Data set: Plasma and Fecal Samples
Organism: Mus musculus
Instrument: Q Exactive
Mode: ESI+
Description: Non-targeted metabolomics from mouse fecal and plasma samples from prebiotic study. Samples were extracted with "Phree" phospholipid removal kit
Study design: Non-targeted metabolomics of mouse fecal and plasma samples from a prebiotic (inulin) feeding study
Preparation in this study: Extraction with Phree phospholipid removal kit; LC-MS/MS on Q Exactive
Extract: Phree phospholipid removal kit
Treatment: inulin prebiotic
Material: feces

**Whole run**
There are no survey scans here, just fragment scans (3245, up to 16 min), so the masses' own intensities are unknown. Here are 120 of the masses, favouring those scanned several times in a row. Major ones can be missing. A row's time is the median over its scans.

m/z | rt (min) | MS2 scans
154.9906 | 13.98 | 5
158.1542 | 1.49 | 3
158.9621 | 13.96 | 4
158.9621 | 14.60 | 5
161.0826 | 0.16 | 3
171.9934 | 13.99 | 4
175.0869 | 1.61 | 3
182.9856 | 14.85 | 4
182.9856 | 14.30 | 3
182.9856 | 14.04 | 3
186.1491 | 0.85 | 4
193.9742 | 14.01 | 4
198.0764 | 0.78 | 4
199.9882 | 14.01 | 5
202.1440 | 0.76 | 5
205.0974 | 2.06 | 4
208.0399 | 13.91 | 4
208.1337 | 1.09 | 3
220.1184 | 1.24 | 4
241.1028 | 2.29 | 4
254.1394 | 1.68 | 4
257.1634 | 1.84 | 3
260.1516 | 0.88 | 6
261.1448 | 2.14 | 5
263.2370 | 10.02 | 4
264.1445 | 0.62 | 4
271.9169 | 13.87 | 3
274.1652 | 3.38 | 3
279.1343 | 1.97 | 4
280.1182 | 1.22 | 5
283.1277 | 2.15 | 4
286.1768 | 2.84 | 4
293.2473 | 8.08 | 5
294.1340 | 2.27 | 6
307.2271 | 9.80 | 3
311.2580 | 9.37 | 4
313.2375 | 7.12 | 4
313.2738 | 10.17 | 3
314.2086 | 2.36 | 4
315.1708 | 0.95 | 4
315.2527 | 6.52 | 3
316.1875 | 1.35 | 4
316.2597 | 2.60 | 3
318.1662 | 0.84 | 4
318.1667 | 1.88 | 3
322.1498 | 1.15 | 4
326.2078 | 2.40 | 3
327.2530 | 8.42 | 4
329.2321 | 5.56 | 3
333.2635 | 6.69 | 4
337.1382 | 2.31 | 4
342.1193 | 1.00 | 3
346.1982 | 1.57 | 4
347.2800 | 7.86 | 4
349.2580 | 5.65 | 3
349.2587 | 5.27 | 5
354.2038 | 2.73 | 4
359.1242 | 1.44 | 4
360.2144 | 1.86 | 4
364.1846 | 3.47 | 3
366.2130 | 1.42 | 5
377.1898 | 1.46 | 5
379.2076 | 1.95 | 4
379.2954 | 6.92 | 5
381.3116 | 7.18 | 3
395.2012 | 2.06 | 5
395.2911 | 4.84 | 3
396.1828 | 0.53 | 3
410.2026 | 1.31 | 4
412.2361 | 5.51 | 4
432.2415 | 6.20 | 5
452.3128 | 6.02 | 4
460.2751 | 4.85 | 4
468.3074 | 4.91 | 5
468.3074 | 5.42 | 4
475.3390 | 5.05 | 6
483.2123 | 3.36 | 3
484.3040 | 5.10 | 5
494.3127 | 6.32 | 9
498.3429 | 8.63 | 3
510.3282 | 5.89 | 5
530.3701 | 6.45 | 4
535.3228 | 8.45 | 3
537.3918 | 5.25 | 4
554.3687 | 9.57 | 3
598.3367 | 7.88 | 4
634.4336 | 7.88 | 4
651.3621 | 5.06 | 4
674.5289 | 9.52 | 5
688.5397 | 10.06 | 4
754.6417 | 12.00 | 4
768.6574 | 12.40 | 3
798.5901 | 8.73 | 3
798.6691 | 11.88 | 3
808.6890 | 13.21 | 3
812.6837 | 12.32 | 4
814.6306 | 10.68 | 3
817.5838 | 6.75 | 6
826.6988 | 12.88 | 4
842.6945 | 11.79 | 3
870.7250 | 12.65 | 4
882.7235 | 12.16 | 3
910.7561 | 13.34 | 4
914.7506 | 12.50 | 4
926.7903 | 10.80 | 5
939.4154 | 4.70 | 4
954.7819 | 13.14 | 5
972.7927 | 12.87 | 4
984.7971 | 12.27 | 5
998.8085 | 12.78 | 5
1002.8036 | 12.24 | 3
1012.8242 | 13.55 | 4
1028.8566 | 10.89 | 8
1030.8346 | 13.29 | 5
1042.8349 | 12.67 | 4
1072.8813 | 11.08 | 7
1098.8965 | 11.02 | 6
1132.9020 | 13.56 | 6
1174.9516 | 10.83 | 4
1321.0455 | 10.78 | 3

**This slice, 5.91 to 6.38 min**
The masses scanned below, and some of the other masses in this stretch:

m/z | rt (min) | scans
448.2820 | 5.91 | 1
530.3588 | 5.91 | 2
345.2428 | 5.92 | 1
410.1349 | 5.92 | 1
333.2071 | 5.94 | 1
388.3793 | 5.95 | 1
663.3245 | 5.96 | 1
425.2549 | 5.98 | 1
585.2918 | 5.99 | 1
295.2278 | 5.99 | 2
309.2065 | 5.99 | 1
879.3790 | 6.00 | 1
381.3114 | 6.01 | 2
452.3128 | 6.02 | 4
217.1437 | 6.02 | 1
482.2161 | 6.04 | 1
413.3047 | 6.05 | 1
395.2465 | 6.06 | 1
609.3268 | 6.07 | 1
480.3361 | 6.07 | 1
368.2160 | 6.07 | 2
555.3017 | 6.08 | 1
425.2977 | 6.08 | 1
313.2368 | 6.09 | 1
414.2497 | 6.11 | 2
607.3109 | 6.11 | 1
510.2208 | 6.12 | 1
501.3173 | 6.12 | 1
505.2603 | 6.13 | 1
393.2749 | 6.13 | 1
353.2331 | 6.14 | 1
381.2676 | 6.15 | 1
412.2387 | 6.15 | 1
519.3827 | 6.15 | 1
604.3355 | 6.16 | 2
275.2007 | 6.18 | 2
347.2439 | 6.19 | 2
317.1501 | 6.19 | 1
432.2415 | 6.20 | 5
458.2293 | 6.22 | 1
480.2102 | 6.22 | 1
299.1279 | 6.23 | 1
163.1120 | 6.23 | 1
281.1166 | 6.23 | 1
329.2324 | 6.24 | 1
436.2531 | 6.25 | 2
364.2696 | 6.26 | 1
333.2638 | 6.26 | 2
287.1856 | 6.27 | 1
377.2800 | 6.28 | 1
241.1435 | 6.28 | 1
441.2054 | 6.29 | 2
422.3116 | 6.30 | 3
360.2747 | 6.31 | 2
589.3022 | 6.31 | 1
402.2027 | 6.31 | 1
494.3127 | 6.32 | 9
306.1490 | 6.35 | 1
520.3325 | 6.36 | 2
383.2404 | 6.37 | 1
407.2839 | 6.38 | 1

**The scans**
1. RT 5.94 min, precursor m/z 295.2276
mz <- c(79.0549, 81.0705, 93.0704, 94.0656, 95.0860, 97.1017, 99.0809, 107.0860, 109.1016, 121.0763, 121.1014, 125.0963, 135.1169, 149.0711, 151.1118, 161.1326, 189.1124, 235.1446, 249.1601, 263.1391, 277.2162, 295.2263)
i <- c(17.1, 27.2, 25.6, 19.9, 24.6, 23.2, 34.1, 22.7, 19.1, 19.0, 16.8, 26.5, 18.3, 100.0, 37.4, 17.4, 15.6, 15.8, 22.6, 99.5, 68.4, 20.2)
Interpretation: Peaks explained: 277.2162 C18H29O2+, 151.1118 C10H15O+, 125.0963 C8H13O+, 99.0809 C6H11O+, 93.0704 C7H9+, 81.0705 C6H9+. The ion is C18H31O3+. Estimated probability 0.99.

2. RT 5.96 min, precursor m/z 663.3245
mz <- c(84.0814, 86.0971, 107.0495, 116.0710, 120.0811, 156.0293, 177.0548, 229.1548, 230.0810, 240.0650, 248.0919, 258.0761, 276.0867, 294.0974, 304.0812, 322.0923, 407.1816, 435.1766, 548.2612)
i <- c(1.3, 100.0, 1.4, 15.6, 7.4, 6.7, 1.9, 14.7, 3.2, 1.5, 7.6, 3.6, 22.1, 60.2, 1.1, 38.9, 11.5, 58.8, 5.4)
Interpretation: By mass alone: 120.0811 C8H10N+, 116.0710 C5H10NO2+, 86.0971 C5H12N+. Often a marker: 86.0971 (leucine or isoleucine immonium); isomers are possible.

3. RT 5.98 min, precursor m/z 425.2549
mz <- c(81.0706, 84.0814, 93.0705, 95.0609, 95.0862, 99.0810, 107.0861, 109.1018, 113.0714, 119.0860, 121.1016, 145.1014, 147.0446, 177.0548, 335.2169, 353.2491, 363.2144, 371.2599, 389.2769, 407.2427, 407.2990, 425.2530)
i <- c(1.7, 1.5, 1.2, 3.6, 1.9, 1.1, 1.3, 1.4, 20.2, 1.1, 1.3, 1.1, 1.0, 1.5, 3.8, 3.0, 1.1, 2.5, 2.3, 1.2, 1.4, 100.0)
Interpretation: By mass alone: 113.0714 C5H9N2O+, 95.0862 C7H11+, 95.0609 C5H7N2+, 84.0814 C5H10N+, 81.0706 C6H9+.

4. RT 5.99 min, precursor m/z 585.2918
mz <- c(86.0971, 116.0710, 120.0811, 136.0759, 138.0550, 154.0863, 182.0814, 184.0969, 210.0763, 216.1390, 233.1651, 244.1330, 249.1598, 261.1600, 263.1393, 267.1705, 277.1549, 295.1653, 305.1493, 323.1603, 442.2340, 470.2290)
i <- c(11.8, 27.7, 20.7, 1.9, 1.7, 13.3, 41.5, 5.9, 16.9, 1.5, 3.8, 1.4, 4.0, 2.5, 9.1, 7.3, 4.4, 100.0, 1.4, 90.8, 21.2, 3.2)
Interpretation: Fragments: 323.1603 C16H23N2O5+, 295.1653 C15H23N2O4+, 182.0814 C9H12NO3+, 116.0710 C5H10NO2+. Likely formula C30H40N4O8 ([M+H]+, ion C30H41N4O8+). Estimated probability 0.76.

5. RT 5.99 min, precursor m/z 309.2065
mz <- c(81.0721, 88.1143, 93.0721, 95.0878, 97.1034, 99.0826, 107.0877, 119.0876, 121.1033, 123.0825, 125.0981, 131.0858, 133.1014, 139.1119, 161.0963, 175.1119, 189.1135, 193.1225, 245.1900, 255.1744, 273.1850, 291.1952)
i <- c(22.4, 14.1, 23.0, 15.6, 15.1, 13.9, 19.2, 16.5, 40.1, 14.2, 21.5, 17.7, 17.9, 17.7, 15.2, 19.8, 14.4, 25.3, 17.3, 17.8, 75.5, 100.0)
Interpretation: Peaks explained: 291.1952 C18H27O3+, 273.1850 C18H25O2+, 193.1225 C12H17O2+. The ion is C18H29O4+. Estimated probability 1.00.

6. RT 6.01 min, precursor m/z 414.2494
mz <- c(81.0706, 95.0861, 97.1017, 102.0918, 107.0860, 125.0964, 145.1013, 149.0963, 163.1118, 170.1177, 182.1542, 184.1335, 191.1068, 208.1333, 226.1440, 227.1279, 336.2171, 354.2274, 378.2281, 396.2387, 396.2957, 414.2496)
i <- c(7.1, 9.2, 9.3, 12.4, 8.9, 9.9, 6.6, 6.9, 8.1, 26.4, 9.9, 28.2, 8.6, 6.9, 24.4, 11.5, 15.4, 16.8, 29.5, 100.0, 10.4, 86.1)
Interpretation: Mass differences fit H2O to 396.2387, 2 H2O to 378.2281, C2H4O2 to 354.2274. Likely formula C21H35NO7 ([M+H]+, ion C21H36NO7+). This scan alone may not settle the call. Estimated probability 0.77.

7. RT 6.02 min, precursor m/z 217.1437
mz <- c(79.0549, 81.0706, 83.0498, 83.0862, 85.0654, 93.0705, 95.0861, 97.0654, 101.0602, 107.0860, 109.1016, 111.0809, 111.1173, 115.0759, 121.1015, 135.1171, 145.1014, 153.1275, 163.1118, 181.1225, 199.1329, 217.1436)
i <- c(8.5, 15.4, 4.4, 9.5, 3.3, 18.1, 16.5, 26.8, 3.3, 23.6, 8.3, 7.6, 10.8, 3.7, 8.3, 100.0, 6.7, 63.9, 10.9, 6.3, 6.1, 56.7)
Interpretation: Mass differences fit 3 H2O to 163.1118, CH2O2 + H2O to 153.1275. Assigned product ions: 153.1275 C10H17O+, 135.1171 C10H15+, 107.0860 C8H11+, 97.0654 C6H9O+. [M+H]+ of C11H20O4, probably Undecanedioic acid, O=C(O)CCCCCCCCCC(=O)O. Estimated probability 0.76. Class: Fatty Acyls.
Ranked candidates for C11H20O4 [M+H]+: Undecanedioic acid, O=C(O)CCCCCCCCCC(=O)O, p=76%; something else, p=24%

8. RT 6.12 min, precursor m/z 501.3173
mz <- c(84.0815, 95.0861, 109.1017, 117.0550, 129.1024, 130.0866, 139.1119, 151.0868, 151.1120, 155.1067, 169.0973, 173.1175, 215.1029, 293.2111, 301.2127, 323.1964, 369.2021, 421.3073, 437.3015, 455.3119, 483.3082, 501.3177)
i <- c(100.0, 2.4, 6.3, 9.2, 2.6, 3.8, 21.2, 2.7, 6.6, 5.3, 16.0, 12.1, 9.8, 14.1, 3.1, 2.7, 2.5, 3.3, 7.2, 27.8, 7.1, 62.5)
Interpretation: Assigned product ions: 455.3119 C24H43N2O6+, 139.1119 C9H15O+, 84.0815 C5H10N+. Formula only (level 4): C25H44N2O8, [M+H]+.

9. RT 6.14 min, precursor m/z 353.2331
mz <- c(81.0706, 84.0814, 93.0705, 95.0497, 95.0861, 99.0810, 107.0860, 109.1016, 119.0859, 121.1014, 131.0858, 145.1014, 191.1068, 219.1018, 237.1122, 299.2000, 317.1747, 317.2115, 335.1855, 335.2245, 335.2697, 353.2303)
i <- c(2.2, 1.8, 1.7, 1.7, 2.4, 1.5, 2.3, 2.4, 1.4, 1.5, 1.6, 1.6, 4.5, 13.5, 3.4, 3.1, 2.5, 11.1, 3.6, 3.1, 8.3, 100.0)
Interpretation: Mass differences fit 2 H2O to 317.2115. By mass alone: 109.1016 C8H13+, 107.0860 C8H11+, 95.0861 C7H11+, 84.0814 C5H10N+, 81.0706 C6H9+.

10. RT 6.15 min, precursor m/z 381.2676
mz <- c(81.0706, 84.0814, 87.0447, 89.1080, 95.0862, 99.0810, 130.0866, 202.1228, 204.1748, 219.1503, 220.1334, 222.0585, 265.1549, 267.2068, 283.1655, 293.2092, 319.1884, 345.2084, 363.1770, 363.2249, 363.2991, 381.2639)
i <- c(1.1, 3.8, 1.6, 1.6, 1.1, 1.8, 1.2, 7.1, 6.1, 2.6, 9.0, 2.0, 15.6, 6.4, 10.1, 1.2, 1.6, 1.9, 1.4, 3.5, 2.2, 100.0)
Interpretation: By mass alone: 130.0866 C6H12NO2+, 99.0810 C6H11O+, 89.1080 C4H13N2+, 87.0447 C4H7O2+, 84.0814 C5H10N+. Often a marker: 84.0814 (lysine or pipecolate immonium); isomers are possible.

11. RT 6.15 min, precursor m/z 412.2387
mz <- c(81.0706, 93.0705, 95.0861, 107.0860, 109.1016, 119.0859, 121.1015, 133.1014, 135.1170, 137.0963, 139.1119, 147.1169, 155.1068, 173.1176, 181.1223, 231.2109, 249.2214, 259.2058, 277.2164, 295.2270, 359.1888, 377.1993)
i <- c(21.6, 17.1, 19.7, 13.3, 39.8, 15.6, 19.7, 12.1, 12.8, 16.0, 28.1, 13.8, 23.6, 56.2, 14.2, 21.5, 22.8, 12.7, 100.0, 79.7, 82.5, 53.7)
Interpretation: Fragment formulas: 377.1993 C18H33O6S+, 359.1888 C18H31O5S+, 173.1176 C9H17O3+, 109.1016 C8H13+. Likely formula C18H34O7S ([M+NH4]+, ion C18H38NO7S+). Estimated probability 0.88.

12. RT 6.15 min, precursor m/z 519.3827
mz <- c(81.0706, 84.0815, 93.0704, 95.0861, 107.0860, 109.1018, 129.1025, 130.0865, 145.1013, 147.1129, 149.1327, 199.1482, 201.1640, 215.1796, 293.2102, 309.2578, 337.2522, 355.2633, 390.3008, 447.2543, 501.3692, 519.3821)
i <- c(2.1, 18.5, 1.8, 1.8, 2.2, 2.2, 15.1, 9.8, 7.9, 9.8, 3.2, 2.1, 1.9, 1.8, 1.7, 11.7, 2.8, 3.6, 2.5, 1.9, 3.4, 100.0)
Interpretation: Assigned ions: 147.1129 C6H15N2O2+, 130.0865 C6H12NO2+, 129.1025 C6H13N2O+, 84.0815 C5H10N+. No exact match. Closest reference: Lys-DCA, CC(CCC(=O)NC(CCCCN)C(=O)O)C1CCC2C3CCC4CC(O)CCC4(C)C3CC(O)C12C ([M+H-H2O]+ 503.3843), shifted by +15.9949 (+O). 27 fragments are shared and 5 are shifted. That gives C30H51N2O5+. Treat the relationship as a lead only.

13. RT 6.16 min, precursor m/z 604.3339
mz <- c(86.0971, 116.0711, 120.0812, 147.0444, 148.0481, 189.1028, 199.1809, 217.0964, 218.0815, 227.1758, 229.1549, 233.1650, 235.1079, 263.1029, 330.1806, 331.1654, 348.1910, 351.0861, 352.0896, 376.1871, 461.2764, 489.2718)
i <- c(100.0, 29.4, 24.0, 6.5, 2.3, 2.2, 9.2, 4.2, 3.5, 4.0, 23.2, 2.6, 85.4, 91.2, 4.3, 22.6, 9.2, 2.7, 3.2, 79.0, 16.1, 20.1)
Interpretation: Likely formula C30H45N5O8 ([M+H]+, ion C30H46N5O8+). Estimated probability 0.97. Class: Polypeptides.

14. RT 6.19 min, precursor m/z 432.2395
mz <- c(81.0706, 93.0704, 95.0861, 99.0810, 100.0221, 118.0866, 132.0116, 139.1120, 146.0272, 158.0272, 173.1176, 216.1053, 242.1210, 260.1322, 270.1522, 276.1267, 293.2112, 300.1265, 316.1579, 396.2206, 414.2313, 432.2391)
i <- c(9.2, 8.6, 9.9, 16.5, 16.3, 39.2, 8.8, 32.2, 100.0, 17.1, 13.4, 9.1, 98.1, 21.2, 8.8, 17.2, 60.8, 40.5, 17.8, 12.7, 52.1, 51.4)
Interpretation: By mass alone: 173.1176 C9H17O3+, 139.1120 C9H15O+, 118.0866 C5H12NO2+, 99.0810 C6H11O+, 95.0861 C7H11+.

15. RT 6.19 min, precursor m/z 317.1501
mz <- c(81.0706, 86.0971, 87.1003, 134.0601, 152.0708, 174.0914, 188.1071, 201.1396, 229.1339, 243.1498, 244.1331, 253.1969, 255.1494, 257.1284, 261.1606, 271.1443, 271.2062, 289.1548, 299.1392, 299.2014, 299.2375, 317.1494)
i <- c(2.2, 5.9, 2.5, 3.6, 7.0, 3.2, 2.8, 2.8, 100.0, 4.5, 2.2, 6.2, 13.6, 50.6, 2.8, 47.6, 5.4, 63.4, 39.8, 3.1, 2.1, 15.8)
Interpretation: Assigned product ions: 289.1548 C16H21N2O3+, 229.1339 C14H17N2O+. Likely formula C17H20N2O4 ([M+H]+, ion C17H21N2O4+). Estimated probability 0.85. Class: Tetrapyrroles and derivatives.
Ranked candidates for C17H20N2O4 [M+H]+: CCC1=C(C)C(=O)NC1=Cc1[nH]c(C=O)c(CCC(=O)O)c1C (in silico), p=11%; CCC1=C(C)C(=Cc2[nH]c(C=O)c(CCC(=O)O)c2C)NC1=O (in silico), p=5%; something else, p=84%

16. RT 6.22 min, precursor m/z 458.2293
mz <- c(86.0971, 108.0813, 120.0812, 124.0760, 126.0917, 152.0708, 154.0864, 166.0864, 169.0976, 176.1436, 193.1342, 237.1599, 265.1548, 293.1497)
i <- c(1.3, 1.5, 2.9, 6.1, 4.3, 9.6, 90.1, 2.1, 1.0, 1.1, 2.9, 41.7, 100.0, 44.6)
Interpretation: Formula candidates: C24H32N3O6+, score 0.77. Top candidate: [M+H]+ of C24H31N3O6. If C24H32N3O6+: assigned ions: 293.1497 C15H21N2O4+, 265.1548 C14H21N2O3+, 237.1599 C13H21N2O2+, 154.0864 C8H12NO2+.

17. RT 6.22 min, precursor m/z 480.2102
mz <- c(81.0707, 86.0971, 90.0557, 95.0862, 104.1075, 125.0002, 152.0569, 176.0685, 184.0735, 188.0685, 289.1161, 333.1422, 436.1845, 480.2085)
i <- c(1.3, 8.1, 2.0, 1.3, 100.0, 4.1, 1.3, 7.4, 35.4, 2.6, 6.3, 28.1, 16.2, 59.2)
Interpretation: By mass alone: 104.1075 C5H14NO+, 86.0971 C5H12N+. Often a marker: 104.1075 (choline); isomers are possible. Formula candidates: C24H31N3NaO6+, score 0.13.

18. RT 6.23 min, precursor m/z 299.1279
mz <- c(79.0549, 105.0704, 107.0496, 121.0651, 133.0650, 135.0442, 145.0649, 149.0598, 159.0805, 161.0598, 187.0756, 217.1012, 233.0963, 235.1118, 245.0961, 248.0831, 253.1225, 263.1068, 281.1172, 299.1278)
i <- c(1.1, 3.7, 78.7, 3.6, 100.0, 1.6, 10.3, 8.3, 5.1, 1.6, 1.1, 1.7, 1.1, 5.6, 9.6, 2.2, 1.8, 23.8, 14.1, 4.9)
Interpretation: The precursor loses H2O (water) to 281.1172, H4O2 (two waters) to 263.1068. [M+H]+, C18H18O4, O=C1OCC(Cc2cccc(O)c2)C1Cc1cccc(O)c1, Enterolactone [level 2]. Belongs to Furanoid lignans.

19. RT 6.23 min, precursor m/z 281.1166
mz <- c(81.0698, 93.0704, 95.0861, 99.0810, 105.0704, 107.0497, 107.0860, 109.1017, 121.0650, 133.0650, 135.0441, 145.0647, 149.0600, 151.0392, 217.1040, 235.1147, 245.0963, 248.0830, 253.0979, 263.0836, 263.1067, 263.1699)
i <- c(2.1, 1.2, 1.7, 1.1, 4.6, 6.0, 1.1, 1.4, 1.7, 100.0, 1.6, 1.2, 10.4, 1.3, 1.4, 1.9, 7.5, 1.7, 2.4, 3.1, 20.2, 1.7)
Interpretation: Elutes with scan 18, and the two masses fit one molecule, C18H18O4, as [M+H]+ there and [M+H-H2O]+ here. The ion is then C18H17O3+.

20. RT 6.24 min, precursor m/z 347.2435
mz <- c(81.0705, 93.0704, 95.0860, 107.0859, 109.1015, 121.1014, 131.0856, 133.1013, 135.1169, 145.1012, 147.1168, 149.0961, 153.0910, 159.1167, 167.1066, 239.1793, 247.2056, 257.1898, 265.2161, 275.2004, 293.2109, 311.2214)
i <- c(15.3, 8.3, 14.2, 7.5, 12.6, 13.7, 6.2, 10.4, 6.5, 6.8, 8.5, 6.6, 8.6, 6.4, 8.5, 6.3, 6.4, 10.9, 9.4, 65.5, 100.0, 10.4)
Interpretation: Peaks explained: 293.2109 C18H29O3+, 275.2004 C18H27O2+. Likely formula C18H34O6 ([M+H]+, ion C18H35O6+). Estimated probability 0.99. Class: Fatty Acyls.

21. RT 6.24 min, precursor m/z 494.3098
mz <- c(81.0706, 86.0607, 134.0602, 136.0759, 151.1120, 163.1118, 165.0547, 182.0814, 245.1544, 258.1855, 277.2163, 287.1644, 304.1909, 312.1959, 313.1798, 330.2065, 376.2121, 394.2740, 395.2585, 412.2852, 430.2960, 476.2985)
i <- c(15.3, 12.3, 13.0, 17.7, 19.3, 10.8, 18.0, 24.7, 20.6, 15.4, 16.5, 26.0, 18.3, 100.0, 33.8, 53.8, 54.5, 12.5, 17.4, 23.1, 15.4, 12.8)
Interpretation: Mass differences fit H2O to 476.2985, CH2O2 + H2O to 430.2960. Peaks explained: 376.2121 C21H30NO5+, 330.2065 C20H28NO3+, 287.1644 C18H23O3+. Likely formula C27H43NO7 ([M+H]+, ion C27H44NO7+). Estimated probability 0.73.

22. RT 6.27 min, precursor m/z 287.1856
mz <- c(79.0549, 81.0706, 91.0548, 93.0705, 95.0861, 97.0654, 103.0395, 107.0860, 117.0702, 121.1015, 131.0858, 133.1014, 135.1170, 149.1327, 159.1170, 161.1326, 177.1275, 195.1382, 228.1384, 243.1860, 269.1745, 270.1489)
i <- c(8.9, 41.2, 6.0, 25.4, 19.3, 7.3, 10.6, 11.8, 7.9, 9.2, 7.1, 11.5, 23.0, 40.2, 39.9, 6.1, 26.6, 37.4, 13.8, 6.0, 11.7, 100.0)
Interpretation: Mass differences fit H2O to 269.1745. Fragment formulas: 195.1382 C12H19O2+, 177.1275 C12H17O+, 159.1170 C12H15+, 149.1327 C11H17+, 93.0705 C7H9+, 81.0706 C6H9+. The ion is C15H27O5+. Estimated probability 0.97.

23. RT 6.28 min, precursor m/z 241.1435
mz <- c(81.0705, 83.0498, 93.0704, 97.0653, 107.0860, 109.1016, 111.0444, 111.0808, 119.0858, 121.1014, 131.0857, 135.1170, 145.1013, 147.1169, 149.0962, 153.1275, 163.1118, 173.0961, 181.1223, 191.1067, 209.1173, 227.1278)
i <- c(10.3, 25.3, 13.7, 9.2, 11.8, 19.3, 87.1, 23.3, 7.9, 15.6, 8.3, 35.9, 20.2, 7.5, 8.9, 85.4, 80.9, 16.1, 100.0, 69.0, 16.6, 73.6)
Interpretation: Mass differences fit CH4O to 209.1173, C2H4O2 to 181.1223, C5H8O4 to 109.1016. Fragment formulas: 181.1223 C11H17O2+, 153.1275 C10H17O+, 111.0444 C6H7O2+. Likely formula C13H20O4 ([M+H]+, ion C13H21O4+). Estimated probability 0.72.
Ranked candidates for C13H20O4 [M+H]+: methyl 7-(3-hydroxy-5-oxocyclopenten-1-yl)heptanoate, COC(=O)CCCCCCC1=CC(O)CC1=O, p=9%; methyl 7-(2,5-dioxocyclopentyl)heptanoate, COC(=O)CCCCCCC1C(=O)CCC1=O, p=9%; methyl 7-(2-methyl-5-oxo-2H-furan-4-yl)heptanoate, COC(=O)CCCCCCC1=CC(C)OC1=O, p=4%; methyl 7-(4-hydroxy-5-oxocyclopenten-1-yl)heptanoate, COC(=O)CCCCCCC1=CCC(O)C1=O, p=4%; something else, p=74%

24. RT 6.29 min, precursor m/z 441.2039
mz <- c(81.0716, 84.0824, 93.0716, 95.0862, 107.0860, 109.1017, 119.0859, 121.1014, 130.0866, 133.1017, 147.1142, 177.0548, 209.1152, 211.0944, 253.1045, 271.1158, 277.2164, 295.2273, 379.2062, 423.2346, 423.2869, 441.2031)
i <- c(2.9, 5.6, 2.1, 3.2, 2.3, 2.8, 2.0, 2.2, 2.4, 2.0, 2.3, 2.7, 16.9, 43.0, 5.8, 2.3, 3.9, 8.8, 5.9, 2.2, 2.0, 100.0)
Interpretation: By mass alone: 130.0866 C6H12NO2+, 121.1014 C9H13+, 109.1017 C8H13+, 107.0860 C8H11+, 95.0862 C7H11+.

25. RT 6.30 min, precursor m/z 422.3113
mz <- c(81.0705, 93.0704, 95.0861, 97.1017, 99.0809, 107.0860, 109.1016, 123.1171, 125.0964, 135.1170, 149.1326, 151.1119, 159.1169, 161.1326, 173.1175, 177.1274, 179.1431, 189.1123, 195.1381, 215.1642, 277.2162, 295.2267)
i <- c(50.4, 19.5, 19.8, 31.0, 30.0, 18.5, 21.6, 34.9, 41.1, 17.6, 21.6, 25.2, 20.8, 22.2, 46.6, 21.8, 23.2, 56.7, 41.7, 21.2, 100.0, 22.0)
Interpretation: Fragment formulas: 277.2162 C18H29O2+, 189.1123 C9H17O4+. Likely the lipid MG 18:1;O3 (C21H40O7, [M+NH4]+). Estimated probability 0.83.

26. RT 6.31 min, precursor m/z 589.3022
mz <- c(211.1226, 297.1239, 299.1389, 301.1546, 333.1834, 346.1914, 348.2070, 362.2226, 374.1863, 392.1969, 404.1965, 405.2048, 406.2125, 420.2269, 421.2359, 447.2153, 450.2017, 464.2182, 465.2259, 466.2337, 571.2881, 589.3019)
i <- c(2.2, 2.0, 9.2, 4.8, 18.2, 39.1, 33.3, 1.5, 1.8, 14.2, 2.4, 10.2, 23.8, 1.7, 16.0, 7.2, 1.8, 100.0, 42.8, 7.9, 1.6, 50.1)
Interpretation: Peaks explained: 464.2182 C26H30N3O5+, 346.1914 C22H24N3O+. Likely formula C33H40N4O6 ([M+H]+, ion C33H41N4O6+). Estimated probability 0.84. Class: Tetrapyrroles and derivatives.
Ranked candidates for C33H40N4O6 [M+H]+: CC=C1C(=CC2=NC(=Cc3[nH]c(CC4NC(=O)C(CC)=C4C)c(C)c3CCC(=O)O)C(CCC(=O)O)=C2C)NC(=O)C1C (in silico), p=10%; something else, p=90%

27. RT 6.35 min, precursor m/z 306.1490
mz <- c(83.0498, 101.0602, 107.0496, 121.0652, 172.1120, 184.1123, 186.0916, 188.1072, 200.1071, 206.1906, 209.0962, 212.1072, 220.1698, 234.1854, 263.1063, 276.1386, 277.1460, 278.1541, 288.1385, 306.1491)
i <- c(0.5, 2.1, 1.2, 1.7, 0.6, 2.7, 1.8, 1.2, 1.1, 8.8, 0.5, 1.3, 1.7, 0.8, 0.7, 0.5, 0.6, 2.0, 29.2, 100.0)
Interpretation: Mass differences fit H2O to 288.1385. Peaks explained: 288.1385 C20H18NO+, 184.1123 C13H14N+, 101.0602 C5H9O2+. Ion formula probably C20H20NO2+. Estimated probability 0.55.

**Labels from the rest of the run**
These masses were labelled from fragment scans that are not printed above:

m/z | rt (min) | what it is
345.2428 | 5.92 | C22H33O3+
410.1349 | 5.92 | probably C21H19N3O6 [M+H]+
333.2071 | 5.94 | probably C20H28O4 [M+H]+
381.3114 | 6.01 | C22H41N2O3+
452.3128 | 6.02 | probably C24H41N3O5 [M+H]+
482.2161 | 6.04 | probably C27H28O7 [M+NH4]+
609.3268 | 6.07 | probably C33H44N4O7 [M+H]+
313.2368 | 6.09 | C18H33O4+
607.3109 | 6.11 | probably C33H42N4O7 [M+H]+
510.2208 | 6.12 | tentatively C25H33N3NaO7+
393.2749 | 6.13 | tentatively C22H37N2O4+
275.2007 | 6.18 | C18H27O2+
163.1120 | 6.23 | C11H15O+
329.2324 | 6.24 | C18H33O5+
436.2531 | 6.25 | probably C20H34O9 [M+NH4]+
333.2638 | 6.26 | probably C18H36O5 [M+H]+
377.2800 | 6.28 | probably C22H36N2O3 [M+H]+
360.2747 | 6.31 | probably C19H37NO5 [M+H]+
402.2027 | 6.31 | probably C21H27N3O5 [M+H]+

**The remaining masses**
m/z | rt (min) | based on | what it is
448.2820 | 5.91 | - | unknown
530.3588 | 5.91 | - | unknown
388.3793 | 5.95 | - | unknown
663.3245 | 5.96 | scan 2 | unknown
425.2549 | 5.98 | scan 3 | unknown
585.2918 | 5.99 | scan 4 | probably C30H40N4O8 [M+H]+
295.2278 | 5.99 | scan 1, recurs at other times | C18H31O3+ (perhaps background, or a peak's tail)
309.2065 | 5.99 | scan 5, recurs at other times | C18H29O4+ (perhaps background, or a peak's tail)
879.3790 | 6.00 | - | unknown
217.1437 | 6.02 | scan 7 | likely Undecanedioic acid, C11H20O4 [M+H]+
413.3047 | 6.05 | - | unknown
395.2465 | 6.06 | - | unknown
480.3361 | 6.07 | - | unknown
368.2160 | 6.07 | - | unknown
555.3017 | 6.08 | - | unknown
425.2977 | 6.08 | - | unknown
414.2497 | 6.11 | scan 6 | probably C21H35NO7 [M+H]+
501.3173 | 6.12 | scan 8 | probably C25H44N2O8 [M+H]+
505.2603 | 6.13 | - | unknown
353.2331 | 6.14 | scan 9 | unknown
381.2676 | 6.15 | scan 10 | unknown
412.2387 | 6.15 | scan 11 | probably C18H34O7S [M+NH4]+
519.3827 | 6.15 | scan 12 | C30H51N2O5+
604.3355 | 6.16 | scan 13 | probably C30H45N5O8 [M+H]+
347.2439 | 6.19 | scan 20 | probably C18H34O6 [M+H]+
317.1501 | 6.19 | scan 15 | probably C17H20N2O4 [M+H]+
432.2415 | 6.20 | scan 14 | unknown
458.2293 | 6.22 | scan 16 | unknown
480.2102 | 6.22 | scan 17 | unknown
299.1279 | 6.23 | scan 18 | putatively Enterolactone, C18H18O4 [M+H]+
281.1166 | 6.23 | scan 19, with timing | probably [M+H-H2O]+ of the molecule that gives 299.1279 (putatively Enterolactone)
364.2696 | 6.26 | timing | probably [M+NH4]+ of the molecule that gives 347.2439 (C18H34O6)
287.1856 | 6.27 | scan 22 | C15H27O5+
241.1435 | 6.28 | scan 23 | probably C13H20O4 [M+H]+
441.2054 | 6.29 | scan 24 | unknown
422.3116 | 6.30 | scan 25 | likely MG 18:1;O3, C21H40O7 [M+NH4]+
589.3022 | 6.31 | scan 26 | probably C33H40N4O6 [M+H]+
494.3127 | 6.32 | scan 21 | probably C27H43NO7 [M+H]+
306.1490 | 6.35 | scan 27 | tentatively C20H20NO2+
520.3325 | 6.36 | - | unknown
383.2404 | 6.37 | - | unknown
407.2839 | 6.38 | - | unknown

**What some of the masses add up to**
- At 6.19 min, 2 masses probably come from one molecule, C18H34O6: 347.2439 [M+H]+ and 364.2696 [M+NH4]+.
- At 6.23 min, 2 masses probably come from one molecule, putatively Enterolactone (C18H18O4): 299.1279 [M+H]+ and 281.1166 [M+H-H2O]+.